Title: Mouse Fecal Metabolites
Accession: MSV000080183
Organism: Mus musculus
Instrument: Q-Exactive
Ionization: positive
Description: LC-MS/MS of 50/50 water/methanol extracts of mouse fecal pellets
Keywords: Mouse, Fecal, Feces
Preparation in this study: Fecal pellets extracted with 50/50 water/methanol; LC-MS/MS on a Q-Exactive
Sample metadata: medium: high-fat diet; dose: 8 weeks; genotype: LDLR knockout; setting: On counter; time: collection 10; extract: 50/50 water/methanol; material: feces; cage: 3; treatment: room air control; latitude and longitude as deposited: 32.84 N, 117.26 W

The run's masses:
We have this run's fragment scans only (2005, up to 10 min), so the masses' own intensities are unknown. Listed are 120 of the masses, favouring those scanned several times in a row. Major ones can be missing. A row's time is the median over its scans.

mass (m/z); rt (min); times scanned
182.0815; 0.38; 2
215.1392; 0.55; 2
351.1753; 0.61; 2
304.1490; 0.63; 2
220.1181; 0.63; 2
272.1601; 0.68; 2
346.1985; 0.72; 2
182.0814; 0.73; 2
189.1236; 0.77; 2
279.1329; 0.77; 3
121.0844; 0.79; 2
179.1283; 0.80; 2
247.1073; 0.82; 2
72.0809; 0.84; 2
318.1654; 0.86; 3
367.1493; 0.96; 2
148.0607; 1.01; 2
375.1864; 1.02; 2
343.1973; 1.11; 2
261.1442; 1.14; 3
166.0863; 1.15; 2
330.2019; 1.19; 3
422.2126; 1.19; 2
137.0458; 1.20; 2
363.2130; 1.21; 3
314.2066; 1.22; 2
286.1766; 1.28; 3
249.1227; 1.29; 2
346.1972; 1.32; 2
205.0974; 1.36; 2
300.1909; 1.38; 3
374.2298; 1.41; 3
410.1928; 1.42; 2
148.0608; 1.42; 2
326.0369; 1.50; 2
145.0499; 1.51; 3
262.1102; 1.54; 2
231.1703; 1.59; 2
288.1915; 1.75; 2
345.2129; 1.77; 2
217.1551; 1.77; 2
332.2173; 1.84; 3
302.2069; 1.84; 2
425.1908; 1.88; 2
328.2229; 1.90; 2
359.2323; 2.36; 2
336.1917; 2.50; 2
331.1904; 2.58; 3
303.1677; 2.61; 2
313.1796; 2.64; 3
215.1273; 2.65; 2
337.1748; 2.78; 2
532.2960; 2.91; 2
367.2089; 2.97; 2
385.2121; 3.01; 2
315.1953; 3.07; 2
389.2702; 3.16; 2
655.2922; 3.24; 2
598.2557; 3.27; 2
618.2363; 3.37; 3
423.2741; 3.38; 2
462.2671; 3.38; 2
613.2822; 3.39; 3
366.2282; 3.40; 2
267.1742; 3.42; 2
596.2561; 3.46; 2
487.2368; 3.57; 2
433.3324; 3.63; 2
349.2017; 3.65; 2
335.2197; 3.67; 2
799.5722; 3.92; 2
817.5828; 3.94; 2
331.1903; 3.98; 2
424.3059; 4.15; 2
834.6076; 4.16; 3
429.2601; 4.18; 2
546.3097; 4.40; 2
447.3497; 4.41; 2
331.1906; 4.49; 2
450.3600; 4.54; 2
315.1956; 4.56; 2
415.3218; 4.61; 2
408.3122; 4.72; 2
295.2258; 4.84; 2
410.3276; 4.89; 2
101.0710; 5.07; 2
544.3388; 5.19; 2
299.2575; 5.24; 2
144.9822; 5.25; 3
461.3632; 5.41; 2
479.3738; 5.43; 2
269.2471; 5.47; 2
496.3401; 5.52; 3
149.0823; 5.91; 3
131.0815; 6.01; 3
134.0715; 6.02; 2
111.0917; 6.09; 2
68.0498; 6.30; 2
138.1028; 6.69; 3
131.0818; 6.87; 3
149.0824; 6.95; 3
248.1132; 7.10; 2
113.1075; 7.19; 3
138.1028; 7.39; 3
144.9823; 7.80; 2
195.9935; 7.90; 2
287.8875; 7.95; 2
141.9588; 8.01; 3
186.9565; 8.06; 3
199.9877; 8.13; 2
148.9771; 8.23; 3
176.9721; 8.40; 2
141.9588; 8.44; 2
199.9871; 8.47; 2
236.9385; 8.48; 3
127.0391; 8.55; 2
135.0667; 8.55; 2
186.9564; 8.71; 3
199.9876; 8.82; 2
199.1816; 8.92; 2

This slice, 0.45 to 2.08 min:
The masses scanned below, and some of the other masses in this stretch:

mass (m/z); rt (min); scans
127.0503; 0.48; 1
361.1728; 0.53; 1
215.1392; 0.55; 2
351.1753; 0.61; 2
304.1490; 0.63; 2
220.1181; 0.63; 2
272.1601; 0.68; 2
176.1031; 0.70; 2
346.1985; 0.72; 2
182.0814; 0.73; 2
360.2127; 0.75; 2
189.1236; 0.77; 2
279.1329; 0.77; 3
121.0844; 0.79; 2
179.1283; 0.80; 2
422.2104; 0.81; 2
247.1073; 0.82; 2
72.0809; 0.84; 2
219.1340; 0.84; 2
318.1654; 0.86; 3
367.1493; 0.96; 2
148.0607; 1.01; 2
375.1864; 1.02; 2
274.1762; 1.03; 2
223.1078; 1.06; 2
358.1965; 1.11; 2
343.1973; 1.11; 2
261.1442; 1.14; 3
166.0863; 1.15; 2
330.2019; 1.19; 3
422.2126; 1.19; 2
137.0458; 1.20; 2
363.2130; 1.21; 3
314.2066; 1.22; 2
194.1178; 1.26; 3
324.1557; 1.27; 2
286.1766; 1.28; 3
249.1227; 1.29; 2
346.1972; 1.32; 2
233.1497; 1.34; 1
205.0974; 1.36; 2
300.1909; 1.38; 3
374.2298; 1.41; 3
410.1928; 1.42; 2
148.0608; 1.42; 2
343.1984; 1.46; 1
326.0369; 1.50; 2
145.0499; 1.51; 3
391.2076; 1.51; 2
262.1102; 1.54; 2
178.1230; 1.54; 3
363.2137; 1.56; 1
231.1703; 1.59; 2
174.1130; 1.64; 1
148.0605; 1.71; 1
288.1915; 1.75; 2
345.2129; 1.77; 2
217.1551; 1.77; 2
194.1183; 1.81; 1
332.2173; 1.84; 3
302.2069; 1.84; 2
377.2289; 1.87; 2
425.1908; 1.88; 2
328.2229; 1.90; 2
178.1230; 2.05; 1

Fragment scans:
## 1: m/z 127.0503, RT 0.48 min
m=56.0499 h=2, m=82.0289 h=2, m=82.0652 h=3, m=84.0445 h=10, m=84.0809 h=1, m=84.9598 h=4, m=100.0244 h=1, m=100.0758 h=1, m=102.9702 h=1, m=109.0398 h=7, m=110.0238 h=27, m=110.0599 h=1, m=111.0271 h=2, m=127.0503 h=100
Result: Putatively Thymine (C5H6N2O2, [M+H]+): Cc1c[nH]c(=O)[nH]c1=O. Compound class: Diazines.
Peak formulas, by exact mass: 56.0499 = C3H6N+; 82.0289 = C4H4NO+; 84.0445 = C4H6NO+; 109.0398 = C5H5N2O+; 110.0238 = C5H4NO2+; 127.0503 = C5H7N2O2+ (precursor)

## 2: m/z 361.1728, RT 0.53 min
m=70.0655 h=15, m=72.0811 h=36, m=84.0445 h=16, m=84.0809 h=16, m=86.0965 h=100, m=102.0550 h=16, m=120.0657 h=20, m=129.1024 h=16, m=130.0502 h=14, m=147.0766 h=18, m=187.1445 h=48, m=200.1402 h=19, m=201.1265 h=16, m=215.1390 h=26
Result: Ion C14H25N4O7+, likely [M+H]+ of C14H24N4O7; structure open.
Peak formulas, by exact mass: 70.0655 = C4H8N+; 72.0811 = C4H10N+; 84.0445 = C4H6NO+; 84.0809 = C5H10N+; 86.0965 = C5H12N+; 102.0550 = C4H8NO2+; 120.0657 = C4H10NO3+; 129.1024 = C6H13N2O+; 130.0502 = C5H8NO3+; 147.0766 = C5H11N2O3+; 187.1445 = C9H19N2O2+; 200.1402 = C9H18N3O2+; 201.1265 = C12H15N3+•; 215.1390 = C10H19N2O3+

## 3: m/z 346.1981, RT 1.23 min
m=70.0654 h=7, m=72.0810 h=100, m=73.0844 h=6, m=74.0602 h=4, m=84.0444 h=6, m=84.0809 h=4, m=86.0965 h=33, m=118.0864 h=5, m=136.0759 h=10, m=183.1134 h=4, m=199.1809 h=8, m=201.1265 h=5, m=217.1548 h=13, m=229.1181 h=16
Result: Ion C15H28N3O6+, likely [M+H]+ of C15H27N3O6; structure open.
Peak formulas, by exact mass: 70.0654 = C4H8N+; 72.0810 = C4H10N+; 84.0444 = C4H6NO+; 84.0809 = C5H10N+; 86.0965 = C5H12N+; 118.0864 = C5H12NO2+; 136.0759 = C8H10NO+; 199.1809 = C11H23N2O+; 201.1265 = C14H17O+; 217.1548 = C10H21N2O3+; 229.1181 = C10H17N2O4+

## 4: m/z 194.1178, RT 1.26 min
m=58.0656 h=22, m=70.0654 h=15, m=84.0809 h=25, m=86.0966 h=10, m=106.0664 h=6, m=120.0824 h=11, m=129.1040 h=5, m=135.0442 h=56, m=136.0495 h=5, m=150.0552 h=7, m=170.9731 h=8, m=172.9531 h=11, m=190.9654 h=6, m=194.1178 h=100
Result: Ion formula C11H16NO2+; adduct and structure open.
Peak formulas, by exact mass: 58.0656 = C3H8N+; 70.0654 = C4H8N+; 84.0809 = C5H10N+; 86.0966 = C5H12N+; 135.0442 = C8H7O2+; 150.0552 = C8H8NO2+; 194.1178 = C11H16NO2+ (precursor)

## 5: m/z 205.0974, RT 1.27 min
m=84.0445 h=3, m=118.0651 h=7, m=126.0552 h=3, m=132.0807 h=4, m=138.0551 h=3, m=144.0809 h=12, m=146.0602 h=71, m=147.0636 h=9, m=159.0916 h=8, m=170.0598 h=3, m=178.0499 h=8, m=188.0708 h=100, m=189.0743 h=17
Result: [M+H]+ of Tryptophan (C11H12N2O2); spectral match. NC(Cc1c[nH]c2ccccc12)C(=O)O Alternative with the same formula: O=C(O)CNCc1c[nH]c2ccccc12. Belongs to Organoheterocyclic compounds > Indoles and derivatives.
Peak formulas, by exact mass: 118.0651 = C8H8N+; 132.0807 = C9H10N+; 144.0809 = C10H10N+; 146.0602 = C9H8NO+; 159.0916 = C10H11N2+; 170.0598 = C11H8NO+; 188.0708 = C11H10NO2+

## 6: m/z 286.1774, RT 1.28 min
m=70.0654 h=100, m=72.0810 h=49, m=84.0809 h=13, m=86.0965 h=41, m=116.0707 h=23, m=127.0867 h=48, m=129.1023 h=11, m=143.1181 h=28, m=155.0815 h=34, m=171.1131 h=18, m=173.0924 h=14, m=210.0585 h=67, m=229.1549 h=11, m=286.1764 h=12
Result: Ion C13H24N3O4+, likely [M+H]+ of C13H23N3O4; structure open.
Peak formulas, by exact mass: 70.0654 = C4H8N+; 72.0810 = C4H10N+; 84.0809 = C5H10N+; 86.0965 = C5H12N+; 116.0707 = C5H10NO2+; 127.0867 = C6H11N2O+; 129.1023 = C6H13N2O+; 143.1181 = C7H15N2O+; 155.0815 = C7H11N2O2+; 171.1131 = C8H15N2O2+; 173.0924 = C7H13N2O3+; 229.1549 = C11H21N2O3+; 286.1764 = C13H24N3O4+ (precursor)

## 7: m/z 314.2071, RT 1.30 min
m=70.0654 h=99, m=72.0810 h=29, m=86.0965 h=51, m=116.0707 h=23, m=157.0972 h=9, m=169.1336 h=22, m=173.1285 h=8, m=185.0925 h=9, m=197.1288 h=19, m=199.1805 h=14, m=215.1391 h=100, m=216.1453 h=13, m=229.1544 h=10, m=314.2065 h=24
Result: Ion C15H28N3O4+, likely [M+H]+ of C15H27N3O4; structure open.
Peak formulas, by exact mass: 70.0654 = C4H8N+; 72.0810 = C4H10N+; 86.0965 = C5H12N+; 116.0707 = C5H10NO2+; 157.0972 = C7H13N2O2+; 169.1336 = C9H17N2O+; 173.1285 = C8H17N2O2+; 185.0925 = C8H13N2O3+; 197.1288 = C10H17N2O2+; 199.1805 = C11H23N2O+; 215.1391 = C10H19N2O3+; 229.1544 = C11H21N2O3+; 314.2065 = C15H28N3O4+ (precursor)

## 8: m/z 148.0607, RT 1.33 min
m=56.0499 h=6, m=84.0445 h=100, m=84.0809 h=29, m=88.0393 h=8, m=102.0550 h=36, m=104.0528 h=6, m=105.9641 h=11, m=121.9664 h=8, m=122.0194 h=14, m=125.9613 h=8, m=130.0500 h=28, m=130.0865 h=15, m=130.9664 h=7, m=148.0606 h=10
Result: [M+H]+ of C5H9NO4: glutamic acid, NC(CCC(=O)O)C(=O)O. Class: Carboxylic acids and derivatives.
Peak formulas, by exact mass: 56.0499 = C3H6N+; 84.0445 = C4H6NO+; 88.0393 = C3H6NO2+; 102.0550 = C4H8NO2+; 130.0500 = C5H8NO3+; 148.0606 = C5H10NO4+ (precursor)
Structure candidates for C5H9NO4 [M+H]+, most likely first: glutamic acid, NC(CCC(=O)O)C(=O)O 0.95; something else 0.05

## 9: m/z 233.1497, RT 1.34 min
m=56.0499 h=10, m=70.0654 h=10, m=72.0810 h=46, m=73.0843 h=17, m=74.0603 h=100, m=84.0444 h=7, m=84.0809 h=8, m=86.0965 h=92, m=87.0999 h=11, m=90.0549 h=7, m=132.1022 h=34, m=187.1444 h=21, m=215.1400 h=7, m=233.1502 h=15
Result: Ion formula C10H21N2O4+; adduct and structure open. Class: Carboxylic acids and derivatives.
Peak formulas, by exact mass: 56.0499 = C3H6N+; 70.0654 = C4H8N+; 72.0810 = C4H10N+; 74.0603 = C3H8NO+; 84.0444 = C4H6NO+; 84.0809 = C5H10N+; 86.0965 = C5H12N+; 90.0549 = C3H8NO2+; 132.1022 = C6H14NO2+; 187.1444 = C9H19N2O2+; 215.1400 = C10H19N2O3+; 233.1502 = C10H21N2O4+ (precursor)

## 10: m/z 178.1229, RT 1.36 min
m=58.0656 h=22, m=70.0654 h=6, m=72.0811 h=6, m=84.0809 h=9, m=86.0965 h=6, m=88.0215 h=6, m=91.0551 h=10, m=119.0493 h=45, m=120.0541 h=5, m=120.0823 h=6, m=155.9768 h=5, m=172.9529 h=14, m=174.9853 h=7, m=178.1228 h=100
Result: Ion formula C11H16NO+; adduct and structure open. Class: Benzene and substituted derivatives.
Peak formulas, by exact mass: 58.0656 = C3H8N+; 70.0654 = C4H8N+; 72.0811 = C4H10N+; 84.0809 = C5H10N+; 86.0965 = C5H12N+; 91.0551 = C7H7+; 119.0493 = C8H7O+; 178.1228 = C11H16NO+ (precursor)
Structure candidates for C11H16NO [M]+, most likely first: (2-formylphenyl)methyl-trimethylazanium, C[N+](C)(C)Cc1ccccc1C=O 0.28; (3-formylphenyl)methyl-trimethylazanium, C[N+](C)(C)Cc1cccc(C=O)c1 0.22; trimethyl(phenacyl)azanium, C[N+](C)(C)CC(=O)c1ccccc1 0.10; something else 0.40

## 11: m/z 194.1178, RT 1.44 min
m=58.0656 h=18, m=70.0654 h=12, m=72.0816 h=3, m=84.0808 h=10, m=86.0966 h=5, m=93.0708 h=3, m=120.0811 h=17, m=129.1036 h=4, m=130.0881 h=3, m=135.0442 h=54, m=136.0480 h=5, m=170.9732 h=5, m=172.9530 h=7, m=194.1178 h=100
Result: Ion formula C11H16NO2+; adduct and structure open.
Peak formulas, by exact mass: 58.0656 = C3H8N+; 70.0654 = C4H8N+; 72.0816 = C4H10N+; 84.0808 = C5H10N+; 86.0966 = C5H12N+; 93.0708 = C7H9+; 120.0811 = C8H10N+; 135.0442 = C8H7O2+; 194.1178 = C11H16NO2+ (precursor)

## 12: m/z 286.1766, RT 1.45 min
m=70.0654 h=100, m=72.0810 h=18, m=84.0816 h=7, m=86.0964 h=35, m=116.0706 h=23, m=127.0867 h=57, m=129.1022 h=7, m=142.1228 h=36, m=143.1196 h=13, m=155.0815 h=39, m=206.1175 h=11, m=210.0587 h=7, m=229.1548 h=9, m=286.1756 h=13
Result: Ion C13H24N3O4+, likely [M+H]+ of C13H23N3O4; structure open.
Peak formulas, by exact mass: 70.0654 = C4H8N+; 72.0810 = C4H10N+; 84.0816 = C5H10N+; 86.0964 = C5H12N+; 116.0706 = C5H10NO2+; 127.0867 = C6H11N2O+; 129.1022 = C6H13N2O+; 142.1228 = C8H16NO+; 155.0815 = C7H11N2O2+; 206.1175 = C12H16NO2+; 229.1548 = C11H21N2O3+; 286.1756 = C13H24N3O4+ (precursor)
Structure candidates for C13H23N3O4 [M+H]+, most likely first: Gly-Pro-Ile, CCC(C)C(NC(=O)C1CCCN1C(=O)CN)C(=O)O 0.15; Gly-Pro-Leu, CC(C)CC(NC(=O)C1CCCN1C(=O)CN)C(=O)O 0.10; something else 0.75

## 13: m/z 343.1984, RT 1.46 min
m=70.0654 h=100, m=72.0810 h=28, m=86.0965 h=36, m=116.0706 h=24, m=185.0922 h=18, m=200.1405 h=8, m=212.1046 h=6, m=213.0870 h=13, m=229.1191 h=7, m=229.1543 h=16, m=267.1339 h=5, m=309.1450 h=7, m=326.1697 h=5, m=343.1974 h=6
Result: Ion C15H27N4O5+, likely [M+H]+ of C15H26N4O5; structure open.
Peak formulas, by exact mass: 70.0654 = C4H8N+; 72.0810 = C4H10N+; 86.0965 = C5H12N+; 116.0706 = C5H10NO2+; 185.0922 = C8H13N2O3+; 200.1405 = C9H18N3O2+; 213.0870 = C9H13N2O4+; 229.1191 = C10H17N2O4+; 229.1543 = C11H21N2O3+; 267.1339 = C13H19N2O4+; 326.1697 = C15H24N3O5+; 343.1974 = C15H27N4O5+ (precursor)

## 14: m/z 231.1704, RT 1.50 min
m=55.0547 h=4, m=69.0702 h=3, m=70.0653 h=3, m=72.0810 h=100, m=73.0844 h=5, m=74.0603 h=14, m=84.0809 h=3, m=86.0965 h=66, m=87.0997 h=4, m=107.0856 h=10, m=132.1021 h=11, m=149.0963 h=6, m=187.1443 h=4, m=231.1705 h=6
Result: Ion C11H23N2O3+, likely [M+H]+ of C11H22N2O3; structure open. Class: Carboxylic acids and derivatives.
Peak formulas, by exact mass: 55.0547 = C4H7+; 72.0810 = C4H10N+; 74.0603 = C3H8NO+; 86.0965 = C5H12N+; 107.0856 = C8H11+; 132.1021 = C6H14NO2+; 149.0963 = C10H13O+; 231.1705 = C11H23N2O3+ (precursor)
Structure candidates for C11H22N2O3 [M+H]+, most likely first: Valylleucine, CC(C)CC(NC(=O)C(N)C(C)C)C(=O)O 0.08; ValylIsoleucine, CCC(C)C(NC(=O)C(N)C(C)C)C(=O)O 0.05; something else 0.87

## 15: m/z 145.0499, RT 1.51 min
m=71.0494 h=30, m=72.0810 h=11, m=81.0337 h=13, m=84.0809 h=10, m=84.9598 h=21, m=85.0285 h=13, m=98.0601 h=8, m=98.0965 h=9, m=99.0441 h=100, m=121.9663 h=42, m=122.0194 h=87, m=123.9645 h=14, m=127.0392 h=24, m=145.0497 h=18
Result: Ion formula C6H9O4+; adduct and structure open.
Peak formulas, by exact mass: 71.0494 = C4H7O+; 81.0337 = C5H5O+; 85.0285 = C4H5O2+; 99.0441 = C5H7O2+; 127.0392 = C6H7O3+; 145.0497 = C6H9O4+ (precursor)

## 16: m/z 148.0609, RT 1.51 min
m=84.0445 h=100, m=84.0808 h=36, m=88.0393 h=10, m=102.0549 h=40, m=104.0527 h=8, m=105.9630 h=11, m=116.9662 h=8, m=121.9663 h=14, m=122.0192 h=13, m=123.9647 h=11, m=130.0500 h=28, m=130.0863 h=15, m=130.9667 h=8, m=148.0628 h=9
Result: [M+H]+ of C5H9NO4: glutamic acid, NC(CCC(=O)O)C(=O)O. Class: Carboxylic acids and derivatives.
Peak formulas, by exact mass: 84.0445 = C4H6NO+; 88.0393 = C3H6NO2+; 102.0549 = C4H8NO2+; 130.0500 = C5H8NO3+
Structure candidates for C5H9NO4 [M+H]+, most likely first: glutamic acid, NC(CCC(=O)O)C(=O)O 0.94; something else 0.06

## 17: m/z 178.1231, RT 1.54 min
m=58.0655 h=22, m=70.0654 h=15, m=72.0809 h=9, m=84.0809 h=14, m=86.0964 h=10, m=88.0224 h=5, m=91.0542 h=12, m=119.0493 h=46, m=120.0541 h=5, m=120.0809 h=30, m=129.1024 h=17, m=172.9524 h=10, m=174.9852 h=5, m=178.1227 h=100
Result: Ion formula C11H16NO+; adduct and structure open.
Peak formulas, by exact mass: 58.0655 = C3H8N+; 70.0654 = C4H8N+; 72.0809 = C4H10N+; 84.0809 = C5H10N+; 86.0964 = C5H12N+; 91.0542 = C7H7+; 119.0493 = C8H7O+; 120.0809 = C8H10N+; 178.1227 = C11H16NO+ (precursor)
Structure candidates for C11H16NO [M]+, most likely first: trimethyl(phenacyl)azanium, C[N+](C)(C)CC(=O)c1ccccc1 0.39; something else 0.61

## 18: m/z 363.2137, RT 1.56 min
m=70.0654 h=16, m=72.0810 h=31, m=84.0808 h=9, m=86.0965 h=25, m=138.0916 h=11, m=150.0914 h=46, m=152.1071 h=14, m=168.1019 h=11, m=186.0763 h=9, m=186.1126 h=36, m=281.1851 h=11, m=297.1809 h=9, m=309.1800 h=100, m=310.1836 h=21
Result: Ion C16H31N2O7+, likely [M+H]+ of C16H30N2O7; structure open. Class: Carboxylic acids and derivatives.
Peak formulas, by exact mass: 70.0654 = C4H8N+; 72.0810 = C4H10N+; 84.0808 = C5H10N+; 86.0965 = C5H12N+; 138.0916 = C8H12NO+; 150.0914 = C9H12NO+; 152.1071 = C9H14NO+; 168.1019 = C9H14NO2+; 186.0763 = C8H12NO4+; 186.1126 = C9H16NO3+; 281.1851 = C15H25N2O3+; 297.1809 = C15H25N2O4+; 309.1800 = C16H25N2O4+

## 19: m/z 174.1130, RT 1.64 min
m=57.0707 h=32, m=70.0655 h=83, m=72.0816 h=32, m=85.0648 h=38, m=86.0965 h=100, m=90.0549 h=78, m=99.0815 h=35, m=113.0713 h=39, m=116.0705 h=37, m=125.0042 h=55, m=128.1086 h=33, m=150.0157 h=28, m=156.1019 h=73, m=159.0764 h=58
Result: Ion C8H16NO3+, likely [M+H]+ of C8H15NO3; structure open. Class: Carboxylic acids and derivatives.
Peak formulas, by exact mass: 57.0707 = C4H9+; 70.0655 = C4H8N+; 72.0816 = C4H10N+; 85.0648 = C5H9O+; 86.0965 = C5H12N+; 90.0549 = C3H8NO2+; 99.0815 = C6H11O+; 116.0705 = C5H10NO2+; 156.1019 = C8H14NO2+

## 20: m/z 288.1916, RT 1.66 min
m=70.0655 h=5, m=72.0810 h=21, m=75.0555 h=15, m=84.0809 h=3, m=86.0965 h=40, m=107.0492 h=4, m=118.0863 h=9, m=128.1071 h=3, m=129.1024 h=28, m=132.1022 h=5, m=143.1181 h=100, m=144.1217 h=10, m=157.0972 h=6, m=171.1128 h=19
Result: Ion C13H26N3O4+, likely [M+H]+ of C13H25N3O4; structure open.
Peak formulas, by exact mass: 70.0655 = C4H8N+; 72.0810 = C4H10N+; 75.0555 = C2H7N2O+; 86.0965 = C5H12N+; 118.0863 = C5H12NO2+; 129.1024 = C6H13N2O+; 132.1022 = C6H14NO2+; 143.1181 = C7H15N2O+; 157.0972 = C7H13N2O2+; 171.1128 = C8H15N2O2+
Structure candidates for C13H25N3O4 [M+H]+, most likely first: Gly-Ile-Val, CCC(C)C(NC(=O)CN)C(=O)NC(C(=O)O)C(C)C 0.23; Gly-Leu-Val, CC(C)CC(NC(=O)CN)C(=O)NC(C(=O)O)C(C)C 0.07; something else 0.70

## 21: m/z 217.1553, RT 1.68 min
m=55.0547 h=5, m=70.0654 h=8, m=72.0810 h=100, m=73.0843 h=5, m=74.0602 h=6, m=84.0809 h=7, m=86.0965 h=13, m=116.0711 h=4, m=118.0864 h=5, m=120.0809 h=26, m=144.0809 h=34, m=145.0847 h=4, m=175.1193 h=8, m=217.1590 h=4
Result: Ion C10H21N2O3+, likely [M+H]+ of C10H20N2O3; structure open. Class: Carboxylic acids and derivatives.
Peak formulas, by exact mass: 55.0547 = C4H7+; 70.0654 = C4H8N+; 72.0810 = C4H10N+; 74.0602 = C3H8NO+; 84.0809 = C5H10N+; 86.0965 = C5H12N+; 118.0864 = C5H12NO2+; 120.0809 = C8H10N+

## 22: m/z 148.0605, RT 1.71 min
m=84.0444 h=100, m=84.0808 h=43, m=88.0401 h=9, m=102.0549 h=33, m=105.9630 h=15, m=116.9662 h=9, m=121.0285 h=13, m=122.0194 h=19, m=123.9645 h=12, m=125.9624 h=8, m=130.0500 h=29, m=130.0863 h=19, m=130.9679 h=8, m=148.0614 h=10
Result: [M+H]+ of C5H9NO4: glutamic acid, NC(CCC(=O)O)C(=O)O. Class: Carboxylic acids and derivatives.
Peak formulas, by exact mass: 84.0444 = C4H6NO+; 88.0401 = C3H6NO2+; 102.0549 = C4H8NO2+; 130.0500 = C5H8NO3+; 148.0614 = C5H10NO4+ (precursor)
Structure candidates for C5H9NO4 [M+H]+, most likely first: glutamic acid, NC(CCC(=O)O)C(=O)O 0.93; something else 0.07

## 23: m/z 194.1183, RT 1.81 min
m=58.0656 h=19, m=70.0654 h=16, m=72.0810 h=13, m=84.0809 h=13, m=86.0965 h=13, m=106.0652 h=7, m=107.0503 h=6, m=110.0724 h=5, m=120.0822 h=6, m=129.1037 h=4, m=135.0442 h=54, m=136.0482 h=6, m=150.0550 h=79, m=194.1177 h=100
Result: Ion formula C11H16NO2+; adduct and structure open.
Peak formulas, by exact mass: 58.0656 = C3H8N+; 70.0654 = C4H8N+; 72.0810 = C4H10N+; 84.0809 = C5H10N+; 86.0965 = C5H12N+; 106.0652 = C7H8N+; 107.0503 = C7H7O+; 135.0442 = C8H7O2+; 150.0550 = C8H8NO2+; 194.1177 = C11H16NO2+ (precursor)

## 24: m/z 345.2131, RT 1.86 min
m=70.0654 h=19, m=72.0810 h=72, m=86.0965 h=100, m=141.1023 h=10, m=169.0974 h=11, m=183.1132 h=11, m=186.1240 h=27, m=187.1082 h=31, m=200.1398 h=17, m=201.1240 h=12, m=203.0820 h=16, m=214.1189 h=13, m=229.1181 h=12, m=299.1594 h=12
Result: Ion C15H29N4O5+, likely [M+H]+ of C15H28N4O5; structure open.
Peak formulas, by exact mass: 70.0654 = C4H8N+; 72.0810 = C4H10N+; 86.0965 = C5H12N+; 141.1023 = C7H13N2O+; 169.0974 = C8H13N2O2+; 183.1132 = C9H15N2O2+; 186.1240 = C8H16N3O2+; 187.1082 = C8H15N2O3+; 200.1398 = C9H18N3O2+; 201.1240 = C9H17N2O3+; 214.1189 = C9H16N3O3+; 229.1181 = C10H17N2O4+; 299.1594 = C14H23N2O5+

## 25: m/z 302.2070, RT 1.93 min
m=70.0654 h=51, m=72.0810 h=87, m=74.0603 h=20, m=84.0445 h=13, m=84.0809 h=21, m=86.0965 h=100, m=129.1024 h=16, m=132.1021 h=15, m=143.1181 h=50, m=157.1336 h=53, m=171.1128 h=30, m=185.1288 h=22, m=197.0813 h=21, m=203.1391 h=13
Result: Ion C14H28N3O4+, likely [M+H]+ of C14H27N3O4; structure open.
Peak formulas, by exact mass: 70.0654 = C4H8N+; 72.0810 = C4H10N+; 74.0603 = C3H8NO+; 84.0445 = C4H6NO+; 84.0809 = C5H10N+; 86.0965 = C5H12N+; 129.1024 = C6H13N2O+; 132.1021 = C6H14NO2+; 143.1181 = C7H15N2O+; 157.1336 = C8H17N2O+; 171.1128 = C8H15N2O2+; 185.1288 = C9H17N2O2+; 203.1391 = C9H19N2O3+
Structure candidates for C14H27N3O4 [M+H]+, most likely first: Ala-Ile-Val, CCC(C)C(NC(=O)C(C)N)C(=O)NC(C(=O)O)C(C)C 0.08; Ala-Val-Ile, CCC(C)C(NC(=O)C(NC(=O)C(C)N)C(C)C)C(=O)O 0.07; something else 0.85

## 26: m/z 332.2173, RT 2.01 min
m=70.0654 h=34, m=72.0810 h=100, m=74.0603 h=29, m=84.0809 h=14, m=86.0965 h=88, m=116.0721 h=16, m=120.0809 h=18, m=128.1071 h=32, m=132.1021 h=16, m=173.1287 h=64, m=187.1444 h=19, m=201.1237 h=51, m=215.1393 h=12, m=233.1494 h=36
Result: Ion C15H30N3O5+, likely [M+H]+ of C15H29N3O5; structure open. Class: Polypeptides.
Peak formulas, by exact mass: 70.0654 = C4H8N+; 72.0810 = C4H10N+; 74.0603 = C3H8NO+; 84.0809 = C5H10N+; 86.0965 = C5H12N+; 120.0809 = C8H10N+; 128.1071 = C7H14NO+; 132.1021 = C6H14NO2+; 173.1287 = C8H17N2O2+; 187.1444 = C9H19N2O2+; 201.1237 = C9H17N2O3+; 215.1393 = C10H19N2O3+; 233.1494 = C10H21N2O4+
Structure candidates for C15H29N3O5 [M+H]+, most likely first: Val-Thr-Leu, CC(C)CC(NC(=O)C(NC(=O)C(N)C(C)C)C(C)O)C(=O)O 0.13; Val-Thr-Ile, CCC(C)C(NC(=O)C(NC(=O)C(N)C(C)C)C(C)O)C(=O)O 0.05; something else 0.82

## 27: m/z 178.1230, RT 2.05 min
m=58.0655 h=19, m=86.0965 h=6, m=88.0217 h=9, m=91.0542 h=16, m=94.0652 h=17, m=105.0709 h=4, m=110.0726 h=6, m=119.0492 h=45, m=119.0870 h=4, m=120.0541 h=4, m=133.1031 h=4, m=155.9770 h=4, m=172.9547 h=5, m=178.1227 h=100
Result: Ion C11H16NO+, likely [M+H]+ of C11H15NO; structure open.
Peak formulas, by exact mass: 58.0655 = C3H8N+; 86.0965 = C5H12N+; 91.0542 = C7H7+; 94.0652 = C6H8N+; 105.0709 = C8H9+; 119.0492 = C8H7O+; 178.1227 = C11H16NO+ (precursor)

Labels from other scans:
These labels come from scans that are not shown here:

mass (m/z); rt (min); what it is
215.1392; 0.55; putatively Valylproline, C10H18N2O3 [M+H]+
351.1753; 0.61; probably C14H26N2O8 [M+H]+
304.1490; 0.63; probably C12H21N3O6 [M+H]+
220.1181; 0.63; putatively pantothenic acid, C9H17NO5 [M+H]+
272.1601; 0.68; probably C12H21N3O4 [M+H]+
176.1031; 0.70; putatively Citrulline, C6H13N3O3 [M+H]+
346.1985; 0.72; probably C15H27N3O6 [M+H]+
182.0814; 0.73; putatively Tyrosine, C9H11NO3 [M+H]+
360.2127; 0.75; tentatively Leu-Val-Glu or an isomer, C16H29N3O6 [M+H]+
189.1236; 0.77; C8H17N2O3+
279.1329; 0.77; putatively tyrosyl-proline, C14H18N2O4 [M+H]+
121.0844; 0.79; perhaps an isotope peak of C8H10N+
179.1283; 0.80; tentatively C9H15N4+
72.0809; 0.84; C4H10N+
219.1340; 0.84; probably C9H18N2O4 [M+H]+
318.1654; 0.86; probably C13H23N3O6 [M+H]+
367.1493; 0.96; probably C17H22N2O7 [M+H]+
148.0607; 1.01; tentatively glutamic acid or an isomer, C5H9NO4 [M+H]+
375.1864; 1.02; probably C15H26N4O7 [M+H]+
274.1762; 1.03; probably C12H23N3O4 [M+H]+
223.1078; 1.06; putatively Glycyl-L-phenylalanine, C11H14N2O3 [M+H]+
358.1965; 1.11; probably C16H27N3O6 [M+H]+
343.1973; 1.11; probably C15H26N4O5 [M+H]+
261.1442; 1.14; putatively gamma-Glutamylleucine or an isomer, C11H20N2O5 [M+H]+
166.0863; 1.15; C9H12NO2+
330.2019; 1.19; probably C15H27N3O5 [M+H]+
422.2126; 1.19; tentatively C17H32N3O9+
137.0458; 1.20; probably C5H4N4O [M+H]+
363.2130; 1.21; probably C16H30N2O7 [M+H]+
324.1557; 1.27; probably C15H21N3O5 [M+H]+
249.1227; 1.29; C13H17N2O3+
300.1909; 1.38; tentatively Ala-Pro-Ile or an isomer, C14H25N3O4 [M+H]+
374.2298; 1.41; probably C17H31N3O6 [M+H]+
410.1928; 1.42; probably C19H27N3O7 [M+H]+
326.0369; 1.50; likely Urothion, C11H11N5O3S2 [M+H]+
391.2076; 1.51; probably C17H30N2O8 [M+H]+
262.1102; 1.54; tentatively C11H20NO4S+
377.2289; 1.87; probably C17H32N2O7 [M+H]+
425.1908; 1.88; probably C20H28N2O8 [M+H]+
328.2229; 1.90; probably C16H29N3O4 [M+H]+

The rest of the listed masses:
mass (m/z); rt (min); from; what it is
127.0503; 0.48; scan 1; putatively Thymine, C5H6N2O2 [M+H]+
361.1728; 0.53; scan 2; probably C14H24N4O7 [M+H]+
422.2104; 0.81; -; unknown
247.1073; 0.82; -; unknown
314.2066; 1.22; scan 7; probably C15H27N3O4 [M+H]+
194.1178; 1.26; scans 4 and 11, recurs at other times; C11H16NO2+ (perhaps background, or a peak's tail)
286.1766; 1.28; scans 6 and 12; probably C13H23N3O4 [M+H]+
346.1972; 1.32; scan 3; probably C15H27N3O6 [M+H]+
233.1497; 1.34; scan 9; C10H21N2O4+
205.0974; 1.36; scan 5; putatively Tryptophan or an isomer, C11H12N2O2 [M+H]+
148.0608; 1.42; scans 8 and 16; glutamic acid, C5H9NO4 [M+H]+
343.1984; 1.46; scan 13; probably C15H26N4O5 [M+H]+
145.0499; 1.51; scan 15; C6H9O4+
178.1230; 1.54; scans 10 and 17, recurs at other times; C11H16NO+ (perhaps background, or a peak's tail)
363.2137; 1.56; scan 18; probably C16H30N2O7 [M+H]+
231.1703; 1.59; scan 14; probably C11H22N2O3 [M+H]+
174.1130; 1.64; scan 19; probably C8H15NO3 [M+H]+
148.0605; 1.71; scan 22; glutamic acid, C5H9NO4 [M+H]+
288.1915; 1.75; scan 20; probably C13H25N3O4 [M+H]+
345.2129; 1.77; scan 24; probably C15H28N4O5 [M+H]+
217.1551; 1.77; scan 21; probably C10H20N2O3 [M+H]+
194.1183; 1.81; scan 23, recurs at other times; C11H16NO2+ (perhaps background, or a peak's tail)
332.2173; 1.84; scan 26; probably C15H29N3O5 [M+H]+
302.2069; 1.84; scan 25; probably C14H27N3O4 [M+H]+
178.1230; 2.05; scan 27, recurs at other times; probably C11H15NO [M+H]+ (perhaps background, or a peak's tail)